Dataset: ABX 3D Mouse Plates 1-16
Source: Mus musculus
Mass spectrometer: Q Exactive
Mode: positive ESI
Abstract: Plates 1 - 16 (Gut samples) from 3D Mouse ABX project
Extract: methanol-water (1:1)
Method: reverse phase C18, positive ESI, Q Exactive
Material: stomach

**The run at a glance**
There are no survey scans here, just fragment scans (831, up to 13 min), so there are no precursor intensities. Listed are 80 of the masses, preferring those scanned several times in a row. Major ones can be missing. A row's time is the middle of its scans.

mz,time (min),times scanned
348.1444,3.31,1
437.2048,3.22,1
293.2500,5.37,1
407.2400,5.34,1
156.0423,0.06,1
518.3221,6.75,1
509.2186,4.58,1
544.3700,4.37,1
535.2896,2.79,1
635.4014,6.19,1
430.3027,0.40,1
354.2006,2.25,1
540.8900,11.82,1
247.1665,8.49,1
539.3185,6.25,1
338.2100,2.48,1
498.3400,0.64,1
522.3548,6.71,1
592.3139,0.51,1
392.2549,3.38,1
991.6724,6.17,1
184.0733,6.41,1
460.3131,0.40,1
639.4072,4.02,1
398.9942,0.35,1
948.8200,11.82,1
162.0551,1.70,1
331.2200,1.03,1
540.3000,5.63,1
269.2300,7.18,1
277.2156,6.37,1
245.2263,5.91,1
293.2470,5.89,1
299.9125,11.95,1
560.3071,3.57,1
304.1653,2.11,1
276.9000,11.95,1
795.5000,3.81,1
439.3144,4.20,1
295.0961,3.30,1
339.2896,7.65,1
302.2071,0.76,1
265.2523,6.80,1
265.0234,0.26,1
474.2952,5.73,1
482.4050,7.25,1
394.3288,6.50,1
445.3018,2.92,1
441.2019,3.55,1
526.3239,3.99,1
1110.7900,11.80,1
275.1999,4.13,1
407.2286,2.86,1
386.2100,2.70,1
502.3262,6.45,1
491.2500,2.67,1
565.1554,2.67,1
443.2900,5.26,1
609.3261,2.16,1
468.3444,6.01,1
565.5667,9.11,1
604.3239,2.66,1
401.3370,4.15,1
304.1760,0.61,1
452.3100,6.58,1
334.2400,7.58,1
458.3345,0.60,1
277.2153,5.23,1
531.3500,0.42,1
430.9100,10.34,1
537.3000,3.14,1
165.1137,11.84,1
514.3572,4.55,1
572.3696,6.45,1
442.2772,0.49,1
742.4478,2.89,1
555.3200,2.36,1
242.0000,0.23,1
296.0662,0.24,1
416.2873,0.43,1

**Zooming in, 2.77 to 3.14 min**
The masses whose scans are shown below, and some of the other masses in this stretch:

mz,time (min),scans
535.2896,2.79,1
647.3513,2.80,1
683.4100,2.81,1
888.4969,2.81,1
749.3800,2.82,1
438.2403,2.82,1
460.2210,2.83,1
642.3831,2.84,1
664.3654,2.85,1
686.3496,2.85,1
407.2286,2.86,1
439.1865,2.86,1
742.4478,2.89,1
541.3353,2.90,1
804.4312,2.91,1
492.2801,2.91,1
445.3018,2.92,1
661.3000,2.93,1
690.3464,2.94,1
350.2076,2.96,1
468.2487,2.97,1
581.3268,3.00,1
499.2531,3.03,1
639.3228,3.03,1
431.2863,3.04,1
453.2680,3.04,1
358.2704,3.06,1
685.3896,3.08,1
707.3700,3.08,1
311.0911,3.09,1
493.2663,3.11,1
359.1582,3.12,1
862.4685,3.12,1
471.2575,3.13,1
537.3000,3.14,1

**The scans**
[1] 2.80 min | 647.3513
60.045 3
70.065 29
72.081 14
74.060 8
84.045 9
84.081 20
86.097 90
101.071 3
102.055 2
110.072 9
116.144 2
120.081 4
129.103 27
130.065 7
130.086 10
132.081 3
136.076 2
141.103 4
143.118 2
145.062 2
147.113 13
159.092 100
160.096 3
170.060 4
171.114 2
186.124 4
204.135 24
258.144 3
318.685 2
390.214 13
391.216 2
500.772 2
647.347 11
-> Small ions: 159.092 C10H11N2+, 147.113 C6H15N2O2+, 130.086 C6H12NO2+, 130.065 C9H8N+, 129.103 C6H13N2O+, 86.097 C5H12N+, 84.081 C5H10N+, 84.045 C4H6NO+, 74.060 C3H8NO+, 72.081 C4H10N+, 70.065 C4H8N+. Often a marker: 159.092 (tryptophan immonium), 86.097 (leucine or isoleucine immonium), 84.081 (lysine or pipecolate immonium); isomers are possible.

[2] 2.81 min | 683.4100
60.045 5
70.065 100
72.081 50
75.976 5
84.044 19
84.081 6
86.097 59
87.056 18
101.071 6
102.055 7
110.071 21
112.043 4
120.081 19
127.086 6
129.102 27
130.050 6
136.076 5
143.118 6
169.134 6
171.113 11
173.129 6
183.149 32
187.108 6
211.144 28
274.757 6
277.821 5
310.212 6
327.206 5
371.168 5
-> Ion formula probably C31H55N8O9+.
Peak assignments: 371.168 C14H23N6O6+ | 310.212 C16H28N3O3+ | 211.144 C11H19N2O2+ | 187.108 C8H15N2O3+ | 183.149 C10H19N2O+ | 173.129 C8H17N2O2+ | 171.113 C8H15N2O2+ | 169.134 C9H17N2O+ | 143.118 C7H15N2O+ | 136.076 C8H10NO+ | 130.050 C5H8NO3+ | 129.102 C6H13N2O+ | 120.081 C8H10N+ | 110.071 C5H8N3+ | 102.055 C4H8NO2+ | 101.071 C4H9N2O+ | 87.056 C3H7N2O+ | 86.097 C5H12N+ | 84.081 C5H10N+ | 84.044 C4H6NO+ | 72.081 C4H10N+ | 70.065 C4H8N+ | 60.045 C2H6NO+

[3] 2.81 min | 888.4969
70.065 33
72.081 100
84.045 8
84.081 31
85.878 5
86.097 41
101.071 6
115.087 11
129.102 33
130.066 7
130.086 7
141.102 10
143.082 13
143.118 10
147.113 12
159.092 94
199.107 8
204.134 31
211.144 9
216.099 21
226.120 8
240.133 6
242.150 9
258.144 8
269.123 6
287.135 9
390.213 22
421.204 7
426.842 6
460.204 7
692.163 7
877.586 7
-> Ion formula probably C41H66N11O11+.
Peak assignments: 242.150 C11H20N3O3+ | 226.120 C10H16N3O3+ | 211.144 C11H19N2O2+ | 204.134 C8H18N3O3+ | 199.107 C9H15N2O3+ | 159.092 C10H11N2+ | 147.113 C6H15N2O2+ | 143.118 C7H15N2O+ | 143.082 C6H11N2O2+ | 141.102 C7H13N2O+ | 130.086 C6H12NO2+ | 130.066 C9H8N+ | 129.102 C6H13N2O+ | 115.087 C5H11N2O+ | 101.071 C4H9N2O+ | 86.097 C5H12N+ | 84.081 C5H10N+ | 84.045 C4H6NO+ | 72.081 C4H10N+ | 70.065 C4H8N+

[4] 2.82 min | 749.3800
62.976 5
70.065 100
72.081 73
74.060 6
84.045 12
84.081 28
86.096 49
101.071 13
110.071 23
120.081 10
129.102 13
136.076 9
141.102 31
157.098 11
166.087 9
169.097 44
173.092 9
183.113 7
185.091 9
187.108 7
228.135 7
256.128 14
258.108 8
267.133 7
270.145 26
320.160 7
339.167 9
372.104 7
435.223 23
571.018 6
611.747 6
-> C34H53N8O11+; most likely C34H52N8O11 as [M+H]+. No structure assigned. Likely class: Polypeptides.
Peak assignments: 320.160 C16H22N3O4+ | 270.145 C12H20N3O4+ | 267.133 C13H19N2O4+ | 228.135 C10H18N3O3+ | 187.108 C8H15N2O3+ | 183.113 C9H15N2O2+ | 173.092 C7H13N2O3+ | 169.097 C8H13N2O2+ | 166.087 C9H12NO2+ | 157.098 C7H13N2O2+ | 141.102 C7H13N2O+ | 136.076 C8H10NO+ | 129.102 C6H13N2O+ | 120.081 C8H10N+ | 110.071 C5H8N3+ | 101.071 C4H9N2O+ | 86.096 C5H12N+ | 84.081 C5H10N+ | 84.045 C4H6NO+ | 74.060 C3H8NO+ | 72.081 C4H10N+ | 70.065 C4H8N+

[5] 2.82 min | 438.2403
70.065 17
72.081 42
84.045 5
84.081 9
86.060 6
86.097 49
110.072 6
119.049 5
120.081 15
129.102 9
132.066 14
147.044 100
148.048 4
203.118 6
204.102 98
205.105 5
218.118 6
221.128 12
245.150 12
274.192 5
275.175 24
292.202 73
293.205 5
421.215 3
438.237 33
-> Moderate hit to Dicoumaroyl Spermidine, O=C(C=Cc1ccc(O)cc1)NCCCCNCCCNC(=O)C=Cc1ccc(O)cc1; C25H31N3O4 as [M+H]+. The formula is firmer than the structure. (Benzenoids > Benzene and substituted derivatives).
Peak assignments: 438.237 precursor | 292.202 C16H26N3O2+ | 275.175 C16H23N2O2+ | 274.192 C16H24N3O+ | 221.128 C12H17N2O2+ | 204.102 C12H14NO2+ | 203.118 C12H15N2O+ | 147.044 C9H7O2+ | 119.049 C8H7O+ | 72.081 C4H10N+

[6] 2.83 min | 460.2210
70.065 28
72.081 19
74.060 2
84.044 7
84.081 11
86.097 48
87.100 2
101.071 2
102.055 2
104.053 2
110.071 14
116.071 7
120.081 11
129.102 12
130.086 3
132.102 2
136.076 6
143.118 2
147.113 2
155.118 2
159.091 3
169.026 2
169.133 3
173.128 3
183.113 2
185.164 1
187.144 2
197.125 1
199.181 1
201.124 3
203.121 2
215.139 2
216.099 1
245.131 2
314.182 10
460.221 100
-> Elutes with scan 5, and together they fit one molecule, C25H31N3O4, as [M+H]+ there and [M+Na]+ here. So this ion is probably C25H31N3NaO4+.
Candidates for C25H31N3O4 [M+Na]+, with the chance of each: Dicoumaroyl Spermidine, O=C(C=Cc1ccc(O)cc1)NCCCCNCCCNC(=O)C=Cc1ccc(O)cc1 (14%) | O=C1CC(c2ccc(O)cc2)NCCCN(C(=O)C=Cc2ccc(O)cc2)CCCCN1 (13%) | Lunarine, O=C1CCC23C=CC(=O)NCCCCNCCCNC(=O)C=Cc4ccc(c2c4)OC3C1 (8%) | not listed (65%)
Peak assignments: 460.221 precursor | 215.139 C10H19N2O3+ | 201.124 C9H17N2O3+ | 173.128 C8H17N2O2+ | 169.133 C9H17N2O+ | 169.026 C9H6NaO2+ | 159.091 C10H11N2+ | 147.113 C6H15N2O2+ | 143.118 C7H15N2O+ | 136.076 C8H10NO+ | 132.102 C6H14NO2+ | 130.086 C6H12NO2+ | 129.102 C6H13N2O+ | 120.081 C8H10N+ | 116.071 C5H10NO2+ | 110.071 C5H8N3+ | 101.071 C4H9N2O+ | 86.097 C5H12N+ | 84.081 C5H10N+ | 84.044 C4H6NO+ | 74.060 C3H8NO+ | 72.081 C4H10N+ | 70.065 C4H8N+

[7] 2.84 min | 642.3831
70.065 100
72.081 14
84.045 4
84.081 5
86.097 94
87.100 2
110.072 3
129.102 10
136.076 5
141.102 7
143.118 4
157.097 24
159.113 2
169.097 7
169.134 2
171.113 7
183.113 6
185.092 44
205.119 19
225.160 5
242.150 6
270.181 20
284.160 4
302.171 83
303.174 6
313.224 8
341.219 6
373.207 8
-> C29H52N7O9+; most likely C29H51N7O9 as [M+H]+. No structure assigned. Likely class: Polypeptides.
Candidates for C29H51N7O9 [M+H]+, with the chance of each: CC(C)CC(N)C(=O)NCC(=O)NC(C(=O)NC(C)C(=O)N1CCCC1C(=O)NC(CO)C(=O)NC(C(=O)O)C(C)C)C(C)C (in silico) (15%) | not listed (85%)
Peak assignments: 341.219 C16H29N4O4+ | 313.224 C15H29N4O3+ | 302.171 C13H24N3O5+ | 284.160 C13H22N3O4+ | 270.181 C13H24N3O3+ | 242.150 C11H20N3O3+ | 225.160 C12H21N2O2+ | 205.119 C8H17N2O4+ | 185.092 C8H13N2O3+ | 183.113 C9H15N2O2+ | 171.113 C8H15N2O2+ | 169.097 C8H13N2O2+ | 157.097 C7H13N2O2+ | 141.102 C7H13N2O+ | 136.076 C8H10NO+ | 129.102 C6H13N2O+ | 86.097 C5H12N+ | 84.081 C5H10N+ | 84.045 C4H6NO+ | 72.081 C4H10N+ | 70.065 C4H8N+

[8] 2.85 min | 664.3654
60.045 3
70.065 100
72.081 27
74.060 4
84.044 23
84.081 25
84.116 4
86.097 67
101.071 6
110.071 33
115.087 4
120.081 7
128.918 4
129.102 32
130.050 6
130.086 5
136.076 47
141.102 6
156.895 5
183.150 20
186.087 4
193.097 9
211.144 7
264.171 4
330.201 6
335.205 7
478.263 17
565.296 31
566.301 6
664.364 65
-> Elutes with scan 7, and the two masses fit one molecule, C29H51N7O9, as [M+H]+ there and [M+Na]+ here. Without that clue: Ion formula probably C31H50N7O9+. A better scan would help confirm this.
Peak assignments: 664.364 precursor | 478.263 C18H36N7O8+ | 264.171 C14H22N3O2+ | 211.144 C11H19N2O2+ | 193.097 C10H13N2O2+ | 186.087 C7H12N3O3+ | 183.150 C10H19N2O+ | 141.102 C7H13N2O+ | 136.076 C8H10NO+ | 130.086 C6H12NO2+ | 130.050 C5H8NO3+ | 129.102 C6H13N2O+ | 120.081 C8H10N+ | 115.087 C5H11N2O+ | 110.071 C5H8N3+ | 101.071 C4H9N2O+ | 86.097 C5H12N+ | 84.081 C5H10N+ | 84.044 C4H6NO+ | 72.081 C4H10N+ | 70.065 C4H8N+

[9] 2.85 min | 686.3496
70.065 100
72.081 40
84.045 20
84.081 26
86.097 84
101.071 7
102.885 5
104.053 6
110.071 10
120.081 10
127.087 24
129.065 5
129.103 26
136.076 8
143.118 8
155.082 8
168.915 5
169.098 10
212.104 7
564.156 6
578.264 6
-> Elutes with scan 7, and the two masses fit one molecule, C29H51N7O9, as [M+H]+ there and [M+2Na-H]+ here. From this scan alone: Ion formula probably C31H49N7NaO9+. Another ion of the same compound would help confirm this.
Peak assignments: 212.104 C12H15NNaO+ | 169.098 C8H13N2O2+ | 155.082 C7H11N2O2+ | 143.118 C7H15N2O+ | 136.076 C8H10NO+ | 129.103 C6H13N2O+ | 129.065 C5H9N2O2+ | 127.087 C6H11N2O+ | 120.081 C8H10N+ | 110.071 C5H8N3+ | 101.071 C4H9N2O+ | 86.097 C5H12N+ | 84.081 C5H10N+ | 84.045 C4H6NO+ | 72.081 C4H10N+ | 70.065 C4H8N+

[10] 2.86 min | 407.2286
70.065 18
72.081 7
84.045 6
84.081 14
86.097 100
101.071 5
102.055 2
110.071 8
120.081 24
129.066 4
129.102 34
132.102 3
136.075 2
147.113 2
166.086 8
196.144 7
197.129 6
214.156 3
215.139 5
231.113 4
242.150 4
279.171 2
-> C20H31N4O5+; most likely C20H30N4O5 as [M+H]+. No structure assigned. Likely class: Polypeptides.
Candidates for C20H30N4O5 [M+H]+, with the chance of each: Gln-Ile-Phe, CCC(C)C(NC(=O)C(N)CCC(N)=O)C(=O)NC(Cc1ccccc1)C(=O)O (8%) | Leu-Gln-Phe, CC(C)CC(N)C(=O)NC(CCC(N)=O)C(=O)NC(Cc1ccccc1)C(=O)O (5%) | Ile-Gln-Phe, CCC(C)C(N)C(=O)NC(CCC(N)=O)C(=O)NC(Cc1ccccc1)C(=O)O (4%) | not listed (83%)
Peak assignments: 231.113 C13H15N2O2+ | 215.139 C10H19N2O3+ | 197.129 C10H17N2O2+ | 196.144 C10H18N3O+ | 166.086 C9H12NO2+ | 129.102 C6H13N2O+ | 129.066 C5H9N2O2+ | 120.081 C8H10N+ | 110.071 C5H8N3+ | 101.071 C4H9N2O+ | 86.097 C5H12N+ | 84.081 C5H10N+ | 84.045 C4H6NO+ | 72.081 C4H10N+ | 70.065 C4H8N+

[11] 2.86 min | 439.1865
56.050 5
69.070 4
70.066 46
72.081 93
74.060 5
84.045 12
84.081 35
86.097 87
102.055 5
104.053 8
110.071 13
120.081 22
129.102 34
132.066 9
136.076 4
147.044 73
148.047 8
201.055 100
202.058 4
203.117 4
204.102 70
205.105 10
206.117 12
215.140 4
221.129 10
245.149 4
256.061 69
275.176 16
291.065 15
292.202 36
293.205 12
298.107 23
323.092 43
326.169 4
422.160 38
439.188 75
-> Ion formula probably C24H27N2O6+. A better scan would help confirm this.
Peak assignments: 439.188 precursor | 422.160 C24H24NO6+ loss of NH3 | 323.092 C19H15O5+ | 298.107 C17H16NO4+ | 291.065 C18H11O4+ | 275.176 C16H23N2O2+ | 256.061 C14H10NO4+ | 221.129 C12H17N2O2+ | 206.117 C12H16NO2+ | 204.102 C12H14NO2+ | 201.055 C12H9O3+ | 147.044 C9H7O2+ | 136.076 C8H10NO+ | 132.066 C5H10NO3+ | 129.102 C6H13N2O+ | 120.081 C8H10N+ | 102.055 C4H8NO2+ | 86.097 C5H12N+ | 84.081 C5H10N+ | 84.045 C4H6NO+ | 74.060 C3H8NO+ | 72.081 C4H10N+ | 70.066 C4H8N+ | 69.070 C5H9+ | 56.050 C3H6N+

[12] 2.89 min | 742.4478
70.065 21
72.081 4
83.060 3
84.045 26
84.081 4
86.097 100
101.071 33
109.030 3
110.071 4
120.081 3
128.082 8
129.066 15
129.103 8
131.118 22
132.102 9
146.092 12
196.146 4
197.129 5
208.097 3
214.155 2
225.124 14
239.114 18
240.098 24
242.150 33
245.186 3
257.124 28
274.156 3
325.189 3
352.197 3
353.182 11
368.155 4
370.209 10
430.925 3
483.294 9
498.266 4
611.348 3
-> Ion formula probably C38H60N7O8+. A better scan would help confirm this.
Peak assignments: 498.266 C21H36N7O7+ | 370.209 C16H28N5O5+ | 368.155 C15H22N5O6+ | 353.182 C16H25N4O5+ | 242.150 C11H20N3O3+ | 240.098 C10H14N3O4+ | 225.124 C11H17N2O3+ | 197.129 C10H17N2O2+ | 146.092 C5H12N3O2+ | 132.102 C6H14NO2+ | 131.118 C6H15N2O+ | 129.103 C6H13N2O+ | 129.066 C5H9N2O2+ | 128.082 C5H10N3O+ | 101.071 C4H9N2O+ | 86.097 C5H12N+ | 84.045 C4H6NO+ | 72.081 C4H10N+ | 70.065 C4H8N+

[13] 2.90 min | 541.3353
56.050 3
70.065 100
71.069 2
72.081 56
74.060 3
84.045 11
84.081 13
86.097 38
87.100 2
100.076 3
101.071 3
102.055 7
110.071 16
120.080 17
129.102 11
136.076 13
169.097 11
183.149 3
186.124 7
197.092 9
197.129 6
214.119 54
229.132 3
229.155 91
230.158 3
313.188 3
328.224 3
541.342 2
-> C25H45N6O7+; most likely C25H44N6O7 as [M+H]+. No structure assigned.
Peak assignments: 229.155 C11H21N2O3+ | 214.119 C9H16N3O3+ | 197.129 C10H17N2O2+ | 197.092 C9H13N2O3+ | 186.124 C8H16N3O2+ | 169.097 C8H13N2O2+ | 136.076 C8H10NO+ | 129.102 C6H13N2O+ | 120.080 C8H10N+ | 110.071 C5H8N3+ | 102.055 C4H8NO2+ | 86.097 C5H12N+ | 84.081 C5H10N+ | 84.045 C4H6NO+ | 72.081 C4H10N+ | 70.065 C4H8N+

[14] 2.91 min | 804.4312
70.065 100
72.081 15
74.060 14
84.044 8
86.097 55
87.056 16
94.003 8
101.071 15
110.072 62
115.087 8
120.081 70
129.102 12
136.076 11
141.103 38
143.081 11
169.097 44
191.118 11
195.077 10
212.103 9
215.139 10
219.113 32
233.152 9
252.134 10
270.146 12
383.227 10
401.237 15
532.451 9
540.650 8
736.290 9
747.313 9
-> Small ions: 169.097 C8H13N2O2+, 143.081 C6H11N2O2+, 141.103 C7H13N2O+, 136.076 C8H10NO+, 129.102 C6H13N2O+, 120.081 C8H10N+, 115.087 C5H11N2O+, 110.072 C5H8N3+, 101.071 C4H9N2O+, 87.056 C3H7N2O+, 86.097 C5H12N+, 84.044 C4H6NO+, 74.060 C3H8NO+, 72.081 C4H10N+, 70.065 C4H8N+. Often a marker: 120.081 (phenylalanine immonium), 110.072 (histidine immonium), 86.097 (leucine or isoleucine immonium); isomers are possible.

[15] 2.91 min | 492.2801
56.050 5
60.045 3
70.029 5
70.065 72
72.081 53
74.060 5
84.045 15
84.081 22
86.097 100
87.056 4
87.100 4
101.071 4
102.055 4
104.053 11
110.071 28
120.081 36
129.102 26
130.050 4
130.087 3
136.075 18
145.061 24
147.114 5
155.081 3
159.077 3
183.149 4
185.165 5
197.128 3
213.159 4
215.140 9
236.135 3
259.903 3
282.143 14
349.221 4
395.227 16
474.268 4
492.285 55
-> Small ions: 145.061 C5H9N2O3+, 129.102 C6H13N2O+, 120.081 C8H10N+, 110.071 C5H8N3+, 86.097 C5H12N+, 84.081 C5H10N+, 84.045 C4H6NO+, 74.060 C3H8NO+, 72.081 C4H10N+, 70.065 C4H8N+. Often a marker: 120.081 (phenylalanine immonium), 110.071 (histidine immonium), 86.097 (leucine or isoleucine immonium); isomers are possible.

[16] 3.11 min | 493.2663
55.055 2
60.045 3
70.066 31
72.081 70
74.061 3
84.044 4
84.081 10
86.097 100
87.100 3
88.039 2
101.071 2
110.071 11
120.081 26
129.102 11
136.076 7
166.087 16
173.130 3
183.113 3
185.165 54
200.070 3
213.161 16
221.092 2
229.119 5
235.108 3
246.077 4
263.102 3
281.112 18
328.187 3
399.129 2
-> C24H37N4O7+; most likely C24H36N4O7 as [M+H]+. No structure assigned. Likely class: Polypeptides.
Candidates for C24H36N4O7 [M+H]+, with the chance of each: CC(C)CC(NC(=O)C(N)C(C)C)C(=O)NC(CC(=O)O)C(=O)NC(Cc1ccccc1)C(=O)O (in silico) (15%) | not listed (85%)
Peak assignments: 281.112 C13H17N2O5+ | 229.119 C10H17N2O4+ | 213.161 C11H21N2O2+ | 185.165 C10H21N2O+ | 166.087 C9H12NO2+ | 136.076 C8H10NO+ | 129.102 C6H13N2O+ | 120.081 C8H10N+ | 110.071 C5H8N3+ | 86.097 C5H12N+ | 84.081 C5H10N+ | 72.081 C4H10N+ | 70.066 C4H8N+

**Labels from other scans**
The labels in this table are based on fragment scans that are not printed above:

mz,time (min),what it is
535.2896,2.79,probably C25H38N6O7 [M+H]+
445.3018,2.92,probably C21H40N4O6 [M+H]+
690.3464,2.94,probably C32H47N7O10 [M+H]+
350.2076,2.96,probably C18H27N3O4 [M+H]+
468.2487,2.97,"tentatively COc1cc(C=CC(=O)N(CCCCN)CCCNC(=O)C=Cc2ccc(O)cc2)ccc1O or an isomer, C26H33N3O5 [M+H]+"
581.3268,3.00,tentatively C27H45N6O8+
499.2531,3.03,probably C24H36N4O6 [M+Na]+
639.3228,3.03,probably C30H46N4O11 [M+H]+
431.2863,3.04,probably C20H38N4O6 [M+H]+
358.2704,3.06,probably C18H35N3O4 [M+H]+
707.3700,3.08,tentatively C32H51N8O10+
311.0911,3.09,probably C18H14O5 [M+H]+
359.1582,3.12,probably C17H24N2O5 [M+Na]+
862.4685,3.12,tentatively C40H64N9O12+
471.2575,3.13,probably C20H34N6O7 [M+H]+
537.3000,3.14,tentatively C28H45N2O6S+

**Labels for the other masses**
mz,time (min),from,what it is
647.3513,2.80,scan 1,unassigned
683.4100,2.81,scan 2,tentatively C31H55N8O9+
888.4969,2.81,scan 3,tentatively C41H66N11O11+
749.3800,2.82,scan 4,probably C34H52N8O11 [M+H]+
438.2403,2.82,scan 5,"tentatively Dicoumaroyl Spermidine or an isomer, C25H31N3O4 [M+H]+"
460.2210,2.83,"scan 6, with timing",probably [M+Na]+ of the molecule that gives 438.2403 (tentatively Dicoumaroyl Spermidine or an isomer)
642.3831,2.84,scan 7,probably C29H51N7O9 [M+H]+
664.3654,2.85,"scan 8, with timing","tentatively C31H50N7O9+, though it may just be [M+Na]+ of the molecule that gives 642.3831 (C29H51N7O9)"
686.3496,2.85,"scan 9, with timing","tentatively C31H49N7NaO9+, though it may just be [M+2Na-H]+ of the molecule that gives 642.3831 (C29H51N7O9)"
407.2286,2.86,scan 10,probably C20H30N4O5 [M+H]+
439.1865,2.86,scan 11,tentatively C24H27N2O6+
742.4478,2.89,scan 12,tentatively C38H60N7O8+
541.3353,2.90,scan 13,probably C25H44N6O7 [M+H]+
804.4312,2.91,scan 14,unassigned
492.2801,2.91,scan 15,unassigned
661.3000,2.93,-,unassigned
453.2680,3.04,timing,probably [M+Na]+ of the molecule that gives 431.2863 (C20H38N4O6)
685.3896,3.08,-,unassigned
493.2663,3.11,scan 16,probably C24H36N4O7 [M+H]+

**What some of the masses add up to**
- At 2.82 min, 2 masses probably come from one molecule, tentatively Dicoumaroyl Spermidine or an isomer (C25H31N3O4): 438.2403 [M+H]+ and 460.2210 [M+Na]+.
- At 3.04 min, 2 masses probably come from one molecule, C20H38N4O6: 431.2863 [M+H]+ and 453.2680 [M+Na]+.